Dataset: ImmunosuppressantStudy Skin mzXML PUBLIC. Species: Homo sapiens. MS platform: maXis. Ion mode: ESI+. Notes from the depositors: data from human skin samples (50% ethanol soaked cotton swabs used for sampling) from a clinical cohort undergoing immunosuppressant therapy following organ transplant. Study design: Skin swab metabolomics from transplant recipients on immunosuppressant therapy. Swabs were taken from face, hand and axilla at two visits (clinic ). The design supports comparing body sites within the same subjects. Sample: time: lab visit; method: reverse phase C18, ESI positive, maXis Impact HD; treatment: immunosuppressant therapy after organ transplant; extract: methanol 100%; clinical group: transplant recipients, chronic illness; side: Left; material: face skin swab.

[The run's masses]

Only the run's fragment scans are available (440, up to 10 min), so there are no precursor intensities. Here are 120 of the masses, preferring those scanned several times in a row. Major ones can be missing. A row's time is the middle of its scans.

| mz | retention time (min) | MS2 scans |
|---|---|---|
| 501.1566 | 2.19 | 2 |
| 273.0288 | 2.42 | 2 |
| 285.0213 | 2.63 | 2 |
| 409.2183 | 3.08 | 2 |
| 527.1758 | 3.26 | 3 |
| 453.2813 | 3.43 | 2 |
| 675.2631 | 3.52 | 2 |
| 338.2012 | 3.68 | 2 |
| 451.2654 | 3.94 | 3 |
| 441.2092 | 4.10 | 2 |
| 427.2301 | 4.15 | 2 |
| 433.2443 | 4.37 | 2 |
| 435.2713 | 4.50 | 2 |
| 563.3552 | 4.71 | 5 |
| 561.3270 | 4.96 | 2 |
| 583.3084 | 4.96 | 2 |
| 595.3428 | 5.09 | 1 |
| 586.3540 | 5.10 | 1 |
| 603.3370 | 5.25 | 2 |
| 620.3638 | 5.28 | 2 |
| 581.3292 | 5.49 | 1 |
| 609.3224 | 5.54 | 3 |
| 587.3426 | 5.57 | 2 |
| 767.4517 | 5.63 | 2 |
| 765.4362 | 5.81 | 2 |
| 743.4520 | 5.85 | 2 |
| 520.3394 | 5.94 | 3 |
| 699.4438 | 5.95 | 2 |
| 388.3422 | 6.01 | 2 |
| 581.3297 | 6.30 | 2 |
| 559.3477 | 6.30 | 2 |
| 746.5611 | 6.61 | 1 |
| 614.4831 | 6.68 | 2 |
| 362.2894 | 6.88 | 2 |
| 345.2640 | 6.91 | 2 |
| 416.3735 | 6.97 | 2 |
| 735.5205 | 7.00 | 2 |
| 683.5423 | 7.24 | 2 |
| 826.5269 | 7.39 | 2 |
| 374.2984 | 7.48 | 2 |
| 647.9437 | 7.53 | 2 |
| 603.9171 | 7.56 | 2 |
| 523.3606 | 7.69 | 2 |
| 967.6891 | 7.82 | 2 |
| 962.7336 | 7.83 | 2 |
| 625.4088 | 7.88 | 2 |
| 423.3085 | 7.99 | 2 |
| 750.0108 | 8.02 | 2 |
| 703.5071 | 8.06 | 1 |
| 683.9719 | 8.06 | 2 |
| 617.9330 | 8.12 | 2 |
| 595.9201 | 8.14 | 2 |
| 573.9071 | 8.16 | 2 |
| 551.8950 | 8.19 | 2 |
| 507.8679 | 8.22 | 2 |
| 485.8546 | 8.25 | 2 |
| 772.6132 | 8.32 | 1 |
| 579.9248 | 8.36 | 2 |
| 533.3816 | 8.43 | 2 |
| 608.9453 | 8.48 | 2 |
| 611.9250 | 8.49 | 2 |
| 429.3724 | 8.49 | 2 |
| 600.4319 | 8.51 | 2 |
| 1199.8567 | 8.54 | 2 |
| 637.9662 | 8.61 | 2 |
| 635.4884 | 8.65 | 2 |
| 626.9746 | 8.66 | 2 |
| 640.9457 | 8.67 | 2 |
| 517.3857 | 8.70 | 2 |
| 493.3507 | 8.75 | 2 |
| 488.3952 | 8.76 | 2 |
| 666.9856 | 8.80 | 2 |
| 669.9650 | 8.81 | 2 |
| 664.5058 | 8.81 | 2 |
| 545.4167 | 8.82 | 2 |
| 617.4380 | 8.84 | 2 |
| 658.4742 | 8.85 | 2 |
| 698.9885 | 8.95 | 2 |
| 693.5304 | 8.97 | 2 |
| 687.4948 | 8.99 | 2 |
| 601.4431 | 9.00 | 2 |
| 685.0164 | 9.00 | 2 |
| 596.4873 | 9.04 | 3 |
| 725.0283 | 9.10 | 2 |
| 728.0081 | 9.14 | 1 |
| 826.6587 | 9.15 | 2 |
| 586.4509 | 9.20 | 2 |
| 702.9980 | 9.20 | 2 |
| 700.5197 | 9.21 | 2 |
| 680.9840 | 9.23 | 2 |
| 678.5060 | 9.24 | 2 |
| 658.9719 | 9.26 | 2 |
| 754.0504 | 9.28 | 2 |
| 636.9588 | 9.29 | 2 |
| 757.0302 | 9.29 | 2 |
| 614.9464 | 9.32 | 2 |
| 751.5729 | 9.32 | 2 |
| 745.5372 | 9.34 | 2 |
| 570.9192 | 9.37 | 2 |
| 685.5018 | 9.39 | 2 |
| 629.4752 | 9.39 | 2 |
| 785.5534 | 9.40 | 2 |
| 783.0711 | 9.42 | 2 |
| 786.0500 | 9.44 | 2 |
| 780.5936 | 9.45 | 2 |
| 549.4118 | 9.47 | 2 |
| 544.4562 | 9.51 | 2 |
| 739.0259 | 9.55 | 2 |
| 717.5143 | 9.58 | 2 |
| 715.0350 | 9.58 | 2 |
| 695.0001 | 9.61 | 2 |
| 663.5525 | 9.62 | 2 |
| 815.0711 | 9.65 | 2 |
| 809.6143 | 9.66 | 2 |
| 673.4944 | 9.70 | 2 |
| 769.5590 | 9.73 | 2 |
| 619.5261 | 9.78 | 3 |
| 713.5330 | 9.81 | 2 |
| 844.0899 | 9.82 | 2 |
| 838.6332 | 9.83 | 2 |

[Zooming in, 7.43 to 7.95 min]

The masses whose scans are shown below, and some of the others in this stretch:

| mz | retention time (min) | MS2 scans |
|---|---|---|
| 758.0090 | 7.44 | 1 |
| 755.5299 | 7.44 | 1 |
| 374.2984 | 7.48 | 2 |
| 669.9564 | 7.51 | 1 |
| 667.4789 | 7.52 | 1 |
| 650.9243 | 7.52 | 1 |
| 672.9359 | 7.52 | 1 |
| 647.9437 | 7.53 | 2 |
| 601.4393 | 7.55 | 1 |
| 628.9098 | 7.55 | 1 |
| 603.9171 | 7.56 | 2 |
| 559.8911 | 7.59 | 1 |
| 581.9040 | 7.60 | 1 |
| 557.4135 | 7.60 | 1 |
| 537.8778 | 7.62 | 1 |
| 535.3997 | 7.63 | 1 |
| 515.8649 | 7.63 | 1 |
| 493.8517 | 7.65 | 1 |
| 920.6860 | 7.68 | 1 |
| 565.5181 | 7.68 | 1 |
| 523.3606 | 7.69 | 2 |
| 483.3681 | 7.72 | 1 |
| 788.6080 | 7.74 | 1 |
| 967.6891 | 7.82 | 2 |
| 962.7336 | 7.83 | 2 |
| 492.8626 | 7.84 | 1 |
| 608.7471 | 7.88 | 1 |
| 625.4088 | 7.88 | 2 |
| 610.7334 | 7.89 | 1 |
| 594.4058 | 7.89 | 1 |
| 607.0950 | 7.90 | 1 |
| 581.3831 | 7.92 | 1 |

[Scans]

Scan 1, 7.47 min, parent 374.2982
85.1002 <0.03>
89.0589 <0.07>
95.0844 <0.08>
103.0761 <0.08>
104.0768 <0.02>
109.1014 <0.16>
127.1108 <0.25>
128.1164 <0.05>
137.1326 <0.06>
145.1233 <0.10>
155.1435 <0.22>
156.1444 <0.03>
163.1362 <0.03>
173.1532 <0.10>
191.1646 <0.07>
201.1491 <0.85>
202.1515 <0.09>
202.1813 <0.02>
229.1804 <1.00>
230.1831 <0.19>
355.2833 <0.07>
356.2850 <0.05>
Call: Small ions: 155.1435 C10H19O+, 145.1233 C8H17O2+, 137.1326 C10H17+, 109.1014 C8H13+, 103.0761 C5H11O2+, 89.0589 C4H9O2+. No formula scored well. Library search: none.

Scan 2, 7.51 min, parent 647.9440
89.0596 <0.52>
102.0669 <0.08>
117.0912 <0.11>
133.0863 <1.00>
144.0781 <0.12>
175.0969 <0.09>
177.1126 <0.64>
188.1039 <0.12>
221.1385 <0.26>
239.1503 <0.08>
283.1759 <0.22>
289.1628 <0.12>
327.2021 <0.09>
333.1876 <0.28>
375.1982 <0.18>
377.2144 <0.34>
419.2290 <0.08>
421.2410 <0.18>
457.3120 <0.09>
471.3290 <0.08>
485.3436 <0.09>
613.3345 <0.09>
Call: Small ions: 133.0863 C6H13O3+, 89.0596 C4H9O2+. Possible markers: 133.0863 (polyethylene glycol unit), 89.0596 (polyethylene glycol unit). No formula scored well. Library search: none.

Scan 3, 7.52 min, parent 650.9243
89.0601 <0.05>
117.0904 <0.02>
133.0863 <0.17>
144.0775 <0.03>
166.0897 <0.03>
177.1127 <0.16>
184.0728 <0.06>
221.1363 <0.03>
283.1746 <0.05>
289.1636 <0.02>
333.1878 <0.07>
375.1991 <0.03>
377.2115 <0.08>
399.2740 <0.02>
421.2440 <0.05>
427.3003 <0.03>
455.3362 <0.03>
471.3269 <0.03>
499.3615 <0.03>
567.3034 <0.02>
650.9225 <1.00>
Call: Small ions: 133.0863 C6H13O3+, 89.0601 C4H9O2+. Possible markers: 133.0863 (polyethylene glycol unit), 89.0601 (polyethylene glycol unit). No formula scored well. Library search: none.

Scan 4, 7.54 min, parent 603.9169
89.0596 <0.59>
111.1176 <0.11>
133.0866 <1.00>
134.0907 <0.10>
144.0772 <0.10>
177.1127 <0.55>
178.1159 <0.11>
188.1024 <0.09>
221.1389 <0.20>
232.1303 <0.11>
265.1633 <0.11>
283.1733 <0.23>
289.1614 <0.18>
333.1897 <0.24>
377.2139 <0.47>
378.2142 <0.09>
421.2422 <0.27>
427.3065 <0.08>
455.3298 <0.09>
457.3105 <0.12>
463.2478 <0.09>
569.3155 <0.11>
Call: Small ions: 133.0866 C6H13O3+, 111.1176 C8H15+, 89.0596 C4H9O2+. Possible markers: 133.0866 (polyethylene glycol unit), 89.0596 (polyethylene glycol unit). No formula scored well. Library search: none.

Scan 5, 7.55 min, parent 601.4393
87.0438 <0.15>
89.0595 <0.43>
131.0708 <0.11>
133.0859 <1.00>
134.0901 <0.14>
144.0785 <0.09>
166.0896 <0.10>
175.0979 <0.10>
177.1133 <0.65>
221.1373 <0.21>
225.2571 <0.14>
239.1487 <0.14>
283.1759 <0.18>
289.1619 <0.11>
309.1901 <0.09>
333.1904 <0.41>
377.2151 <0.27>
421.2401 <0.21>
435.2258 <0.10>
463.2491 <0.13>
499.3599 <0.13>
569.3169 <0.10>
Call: Small ions: 131.0708 C6H11O3+, 89.0595 C4H9O2+, 87.0438 C4H7O2+. Possible markers: 89.0595 (polyethylene glycol unit). No formula scored well. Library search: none.

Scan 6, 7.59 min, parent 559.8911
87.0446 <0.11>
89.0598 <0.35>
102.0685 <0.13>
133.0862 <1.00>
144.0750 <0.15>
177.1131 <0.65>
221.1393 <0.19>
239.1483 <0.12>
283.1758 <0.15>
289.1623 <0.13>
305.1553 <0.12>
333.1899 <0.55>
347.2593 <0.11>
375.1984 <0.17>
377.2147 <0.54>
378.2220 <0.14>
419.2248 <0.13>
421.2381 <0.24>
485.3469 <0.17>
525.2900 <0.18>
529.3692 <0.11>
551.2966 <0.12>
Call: Small ions: 89.0598 C4H9O2+, 87.0446 C4H7O2+. Possible markers: 89.0598 (polyethylene glycol unit). No formula scored well. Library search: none.

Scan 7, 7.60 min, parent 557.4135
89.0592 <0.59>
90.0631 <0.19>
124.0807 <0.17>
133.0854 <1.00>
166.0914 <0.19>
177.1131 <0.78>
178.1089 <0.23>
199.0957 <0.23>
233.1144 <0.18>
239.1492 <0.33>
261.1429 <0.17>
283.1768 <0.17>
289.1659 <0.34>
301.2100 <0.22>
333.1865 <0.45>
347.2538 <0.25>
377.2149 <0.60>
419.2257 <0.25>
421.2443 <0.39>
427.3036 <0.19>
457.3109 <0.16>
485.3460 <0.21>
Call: Small ions: 89.0592 C4H9O2+. Possible markers: 89.0592 (polyethylene glycol unit). No formula scored well. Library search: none.

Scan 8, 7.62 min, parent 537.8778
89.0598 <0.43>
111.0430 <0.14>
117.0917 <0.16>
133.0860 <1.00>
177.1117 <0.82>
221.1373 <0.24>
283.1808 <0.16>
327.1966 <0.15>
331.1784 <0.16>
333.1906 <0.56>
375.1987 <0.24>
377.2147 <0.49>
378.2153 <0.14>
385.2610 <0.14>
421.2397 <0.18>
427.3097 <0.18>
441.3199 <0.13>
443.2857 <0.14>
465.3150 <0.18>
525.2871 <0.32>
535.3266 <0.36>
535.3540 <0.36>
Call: Small ions: 117.0917 C6H13O2+, 89.0598 C4H9O2+. Possible markers: 89.0598 (polyethylene glycol unit). No formula scored well. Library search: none.

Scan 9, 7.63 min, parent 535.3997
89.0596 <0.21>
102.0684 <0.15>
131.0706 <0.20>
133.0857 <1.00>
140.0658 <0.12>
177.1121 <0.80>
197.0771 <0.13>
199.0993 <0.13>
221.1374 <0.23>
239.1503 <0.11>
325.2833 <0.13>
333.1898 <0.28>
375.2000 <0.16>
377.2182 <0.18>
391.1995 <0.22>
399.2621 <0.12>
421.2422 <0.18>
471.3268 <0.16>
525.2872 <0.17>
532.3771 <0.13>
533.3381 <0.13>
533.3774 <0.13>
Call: Best ion formula, uncertain: C32H55O6+. This scan alone may not settle the call.
Assigned peaks: 131.0706 C6H11O3+ | 239.1503 C10H23O6+

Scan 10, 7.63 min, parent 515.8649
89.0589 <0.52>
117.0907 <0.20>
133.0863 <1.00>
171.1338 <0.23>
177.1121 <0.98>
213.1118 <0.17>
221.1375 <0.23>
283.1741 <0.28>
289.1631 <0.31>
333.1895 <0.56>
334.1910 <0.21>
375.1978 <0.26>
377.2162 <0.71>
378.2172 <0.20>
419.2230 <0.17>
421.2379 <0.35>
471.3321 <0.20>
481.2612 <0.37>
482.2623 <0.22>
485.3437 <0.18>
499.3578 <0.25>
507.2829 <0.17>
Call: Small ions: 133.0863 C6H13O3+, 89.0589 C4H9O2+. Possible markers: 133.0863 (polyethylene glycol unit), 89.0589 (polyethylene glycol unit). No formula scored well. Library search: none.

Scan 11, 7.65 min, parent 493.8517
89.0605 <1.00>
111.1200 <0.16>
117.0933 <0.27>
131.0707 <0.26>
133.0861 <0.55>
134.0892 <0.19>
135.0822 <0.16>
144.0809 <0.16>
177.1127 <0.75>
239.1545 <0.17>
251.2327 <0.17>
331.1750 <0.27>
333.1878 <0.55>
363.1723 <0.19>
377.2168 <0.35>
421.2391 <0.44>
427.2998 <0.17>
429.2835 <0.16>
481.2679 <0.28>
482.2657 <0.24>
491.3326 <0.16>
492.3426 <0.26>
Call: Small ions: 144.0809 C10H10N+, 131.0707 C6H11O3+, 89.0605 C4H9O2+. Possible markers: 89.0605 (polyethylene glycol unit). No formula scored well. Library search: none.

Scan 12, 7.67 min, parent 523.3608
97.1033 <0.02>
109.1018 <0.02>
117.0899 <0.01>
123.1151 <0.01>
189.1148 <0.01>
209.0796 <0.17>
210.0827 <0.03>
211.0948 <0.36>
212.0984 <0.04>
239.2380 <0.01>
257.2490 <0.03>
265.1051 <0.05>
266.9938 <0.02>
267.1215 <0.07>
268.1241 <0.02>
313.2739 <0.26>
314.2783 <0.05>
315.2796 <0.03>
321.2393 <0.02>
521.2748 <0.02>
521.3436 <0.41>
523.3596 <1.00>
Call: The ion is C28H52NaO7+. Likely class: Glycerolipids.
Assigned peaks: 109.1018 C8H13+ | 211.0948 C9H16NaO4+ | 257.2490 C16H33O2+ | 265.1051 C12H18NaO5+ | 313.2739 C19H37O3+ | 523.3596 precursor

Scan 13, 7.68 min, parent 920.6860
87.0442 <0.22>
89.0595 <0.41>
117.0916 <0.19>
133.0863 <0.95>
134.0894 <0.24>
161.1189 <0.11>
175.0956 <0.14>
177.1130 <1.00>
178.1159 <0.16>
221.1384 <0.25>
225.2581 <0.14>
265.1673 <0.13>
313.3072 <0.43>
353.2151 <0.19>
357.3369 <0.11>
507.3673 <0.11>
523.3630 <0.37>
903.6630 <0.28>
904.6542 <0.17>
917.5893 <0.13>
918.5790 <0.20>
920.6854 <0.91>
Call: Ion C46H98NO16+, likely [M+NH4]+ of C46H94O16; structure open.
Assigned peaks: 87.0442 C4H7O2+ | 89.0595 C4H9O2+ | 117.0916 C6H13O2+ | 133.0863 C6H13O3+ | 161.1189 C11H15N+• | 175.0956 C8H15O4+ | 177.1130 C8H17O4+ | 221.1384 C10H21O5+ | 225.2581 C16H33+ | 265.1673 C15H23NO3+• | 353.2151 C16H33O8+ | 357.3369 C22H45O3+ | 903.6630 C46H95O16+ loss of NH3 | 904.6542 C45H94NO16+ loss of CH4 | 920.6854 precursor
Chance of each structure for C46H94O16 [M+NH4]+: CCCCCCCCCCCCCCCCOCCOCCOCCOCCOCCOCCOCCOCCOCCOCCOCCOCCOCCOCCOCCO (0.22) | something else (0.78)

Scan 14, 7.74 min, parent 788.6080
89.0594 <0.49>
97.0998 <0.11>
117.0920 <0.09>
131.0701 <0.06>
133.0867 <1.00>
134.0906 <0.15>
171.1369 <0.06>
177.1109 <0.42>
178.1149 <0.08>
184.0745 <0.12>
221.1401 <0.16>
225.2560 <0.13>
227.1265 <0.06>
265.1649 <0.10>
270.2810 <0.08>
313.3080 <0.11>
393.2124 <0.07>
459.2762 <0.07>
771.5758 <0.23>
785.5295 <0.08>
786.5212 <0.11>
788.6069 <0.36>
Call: [M+NH4]+ of C40H82O13; a weak lead is CCCCCCCCCCCCCCCCOCCOCCOCCOCCOCCOCCOCCOCCOCCOCCOCCOCCO or something close to it. This scan alone may not settle the call.
Assigned peaks: 89.0594 C4H9O2+ | 117.0920 C6H13O2+ | 131.0701 C6H11O3+ | 133.0867 C6H13O3+ | 221.1401 C13H19NO2+• | 227.1265 C12H19O4+ | 265.1649 C12H25O6+ | 270.2810 C17H36NO+ | 393.2124 C18H33O9+ | 788.6069 precursor
Chance of each structure for C40H82O13 [M+NH4]+: CCCCCCCCCCCCCCCCOCCOCCOCCOCCOCCOCCOCCOCCOCCOCCOCCOCCO (0.31) | CCCCCCCCCCCCC(CC)COCCOCCOCCOCCOCCOCCOCCOCCOCCOCCOCCOCCO (0.03) | something else (0.66)

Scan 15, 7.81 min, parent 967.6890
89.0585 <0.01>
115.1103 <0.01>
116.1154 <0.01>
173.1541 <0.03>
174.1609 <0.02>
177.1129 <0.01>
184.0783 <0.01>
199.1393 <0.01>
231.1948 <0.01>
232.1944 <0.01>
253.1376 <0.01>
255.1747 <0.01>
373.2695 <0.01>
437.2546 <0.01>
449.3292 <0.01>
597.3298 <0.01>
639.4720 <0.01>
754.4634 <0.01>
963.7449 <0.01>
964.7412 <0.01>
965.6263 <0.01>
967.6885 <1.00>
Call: Small ions: 174.1609 C8H20N3O+, 173.1541 C10H21O2+. No formula scored well. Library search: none.

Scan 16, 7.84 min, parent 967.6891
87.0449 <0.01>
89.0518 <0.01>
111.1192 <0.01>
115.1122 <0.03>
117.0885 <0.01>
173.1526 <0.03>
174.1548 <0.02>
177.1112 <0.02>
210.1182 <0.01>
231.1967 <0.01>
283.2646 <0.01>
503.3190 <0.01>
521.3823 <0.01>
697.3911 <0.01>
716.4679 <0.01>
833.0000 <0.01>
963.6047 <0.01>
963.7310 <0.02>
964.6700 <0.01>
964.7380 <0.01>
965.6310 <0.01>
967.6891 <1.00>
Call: Small ions: 115.1122 C7H15O+, 87.0449 C4H7O2+. No formula scored well. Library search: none.

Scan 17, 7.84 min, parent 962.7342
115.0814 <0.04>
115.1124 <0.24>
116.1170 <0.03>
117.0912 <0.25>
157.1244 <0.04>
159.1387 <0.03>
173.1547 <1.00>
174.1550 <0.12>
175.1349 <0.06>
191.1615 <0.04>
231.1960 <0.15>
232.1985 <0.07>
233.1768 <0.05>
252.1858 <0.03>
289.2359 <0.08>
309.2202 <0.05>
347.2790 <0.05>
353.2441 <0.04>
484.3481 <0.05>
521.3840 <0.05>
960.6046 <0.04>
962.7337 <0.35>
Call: Best ion formula, uncertain: C49H104NO16+.
Assigned peaks: 115.1124 C7H15O+ | 117.0912 C6H13O2+ | 173.1547 C10H21O2+ | 231.1960 C13H27O3+ | 289.2359 C16H33O4+ | 309.2202 C22H29O+ | 347.2790 C19H39O5+ | 484.3481 C23H50NO9+ | 962.7337 precursor
Chance of each structure for C49H100O16 [M+NH4]+: CCCCOCC(C)OCC(C)OCC(C)OCC(C)OCC(C)OCC(C)OCC(C)OCC(C)OCC(C)OCC(C)OCC(C)OCC(C)OCC(C)OCC(C)OCC(C)O (in silico) (0.13) | something else (0.87)

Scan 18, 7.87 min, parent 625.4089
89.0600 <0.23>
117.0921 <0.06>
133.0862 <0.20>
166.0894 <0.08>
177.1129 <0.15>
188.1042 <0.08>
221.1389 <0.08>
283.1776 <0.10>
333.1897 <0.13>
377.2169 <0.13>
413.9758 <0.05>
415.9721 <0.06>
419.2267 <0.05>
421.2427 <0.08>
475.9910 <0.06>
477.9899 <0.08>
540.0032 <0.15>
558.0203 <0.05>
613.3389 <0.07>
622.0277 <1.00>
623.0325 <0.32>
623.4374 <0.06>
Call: Small ions: 133.0862 C6H13O3+, 89.0600 C4H9O2+. Possible markers: 133.0862 (polyethylene glycol unit), 89.0600 (polyethylene glycol unit). No formula scored well. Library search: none.

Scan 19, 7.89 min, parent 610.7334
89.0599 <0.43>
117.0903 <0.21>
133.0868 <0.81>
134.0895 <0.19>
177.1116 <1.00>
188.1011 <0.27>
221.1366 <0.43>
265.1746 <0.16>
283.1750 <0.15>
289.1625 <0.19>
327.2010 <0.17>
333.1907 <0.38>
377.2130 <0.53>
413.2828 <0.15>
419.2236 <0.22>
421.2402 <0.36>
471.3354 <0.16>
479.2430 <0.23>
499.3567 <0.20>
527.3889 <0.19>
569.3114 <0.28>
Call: Small ions: 133.0868 C6H13O3+, 89.0599 C4H9O2+. Possible markers: 133.0868 (polyethylene glycol unit), 89.0599 (polyethylene glycol unit). No formula scored well. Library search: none.

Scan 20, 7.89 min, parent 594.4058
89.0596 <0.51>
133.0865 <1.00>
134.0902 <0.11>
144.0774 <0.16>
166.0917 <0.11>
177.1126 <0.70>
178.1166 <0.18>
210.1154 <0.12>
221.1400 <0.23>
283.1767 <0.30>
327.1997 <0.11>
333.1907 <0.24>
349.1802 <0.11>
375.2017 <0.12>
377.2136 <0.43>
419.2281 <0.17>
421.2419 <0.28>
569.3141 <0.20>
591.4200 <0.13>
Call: Small ions: 133.0865 C6H13O3+, 89.0596 C4H9O2+. Possible markers: 133.0865 (polyethylene glycol unit), 89.0596 (polyethylene glycol unit). No formula scored well. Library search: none.

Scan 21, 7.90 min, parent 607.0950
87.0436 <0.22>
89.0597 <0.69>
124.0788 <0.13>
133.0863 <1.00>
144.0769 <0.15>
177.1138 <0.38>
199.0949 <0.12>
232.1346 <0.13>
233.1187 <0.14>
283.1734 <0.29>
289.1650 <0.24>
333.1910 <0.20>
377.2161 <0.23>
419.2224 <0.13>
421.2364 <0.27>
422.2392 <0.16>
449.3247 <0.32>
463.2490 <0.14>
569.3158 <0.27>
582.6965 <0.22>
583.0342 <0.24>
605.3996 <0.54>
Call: Small ions: 133.0863 C6H13O3+, 89.0597 C4H9O2+, 87.0436 C4H7O2+. Possible markers: 133.0863 (polyethylene glycol unit), 89.0597 (polyethylene glycol unit). No formula scored well. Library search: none.

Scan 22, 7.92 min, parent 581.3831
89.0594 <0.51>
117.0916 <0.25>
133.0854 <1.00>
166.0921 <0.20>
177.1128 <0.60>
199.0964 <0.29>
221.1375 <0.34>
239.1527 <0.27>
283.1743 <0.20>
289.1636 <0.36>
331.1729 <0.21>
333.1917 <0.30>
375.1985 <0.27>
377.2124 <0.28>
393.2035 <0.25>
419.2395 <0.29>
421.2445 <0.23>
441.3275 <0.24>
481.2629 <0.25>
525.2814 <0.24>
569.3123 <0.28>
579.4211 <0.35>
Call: Small ions: 117.0916 C6H13O2+, 89.0594 C4H9O2+. Possible markers: 89.0594 (polyethylene glycol unit). No formula scored well. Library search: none.

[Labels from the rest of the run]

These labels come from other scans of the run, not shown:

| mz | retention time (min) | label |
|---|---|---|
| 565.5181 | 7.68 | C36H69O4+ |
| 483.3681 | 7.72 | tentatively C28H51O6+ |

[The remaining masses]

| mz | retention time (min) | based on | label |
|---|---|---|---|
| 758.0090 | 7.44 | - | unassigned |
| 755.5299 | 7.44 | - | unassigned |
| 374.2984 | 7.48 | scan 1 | unassigned |
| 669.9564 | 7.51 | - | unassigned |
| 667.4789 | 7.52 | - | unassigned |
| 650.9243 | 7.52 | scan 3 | unassigned |
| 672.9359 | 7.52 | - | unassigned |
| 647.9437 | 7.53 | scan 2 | unassigned |
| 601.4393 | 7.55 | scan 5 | unassigned |
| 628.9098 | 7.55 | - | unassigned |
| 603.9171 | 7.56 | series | probably an ethoxylated polymer, in a series 44.026 Da apart in neutral mass |
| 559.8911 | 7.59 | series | probably an ethoxylated polymer, in a series 44.026 Da apart in neutral mass |
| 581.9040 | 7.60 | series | probably an ethoxylated polymer, in a series 44.026 Da apart in neutral mass |
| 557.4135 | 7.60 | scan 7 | unassigned |
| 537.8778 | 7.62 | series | probably an ethoxylated polymer, in a series 44.026 Da apart in neutral mass |
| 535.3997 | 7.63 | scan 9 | tentatively C32H55O6+ |
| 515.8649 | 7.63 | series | probably an ethoxylated polymer, in a series 44.026 Da apart in neutral mass |
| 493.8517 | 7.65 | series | probably an ethoxylated polymer, in a series 44.026 Da apart in neutral mass |
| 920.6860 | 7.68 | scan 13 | probably C46H94O16 [M+NH4]+ |
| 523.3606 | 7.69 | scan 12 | C28H52NaO7+ |
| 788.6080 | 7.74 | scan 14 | tentatively CCCCCCCCCCCCCCCCOCCOCCOCCOCCOCCOCCOCCOCCOCCOCCOCCOCCO or an isomer, C40H82O13 [M+NH4]+, usually a lab contaminant |
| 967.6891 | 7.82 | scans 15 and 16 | unassigned |
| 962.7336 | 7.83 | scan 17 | tentatively C49H104NO16+ |
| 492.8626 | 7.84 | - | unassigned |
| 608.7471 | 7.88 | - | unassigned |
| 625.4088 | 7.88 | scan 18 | unassigned |
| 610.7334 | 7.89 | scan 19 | unassigned |
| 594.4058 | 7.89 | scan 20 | unassigned |
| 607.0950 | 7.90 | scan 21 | unassigned |
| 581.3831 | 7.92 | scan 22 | unassigned |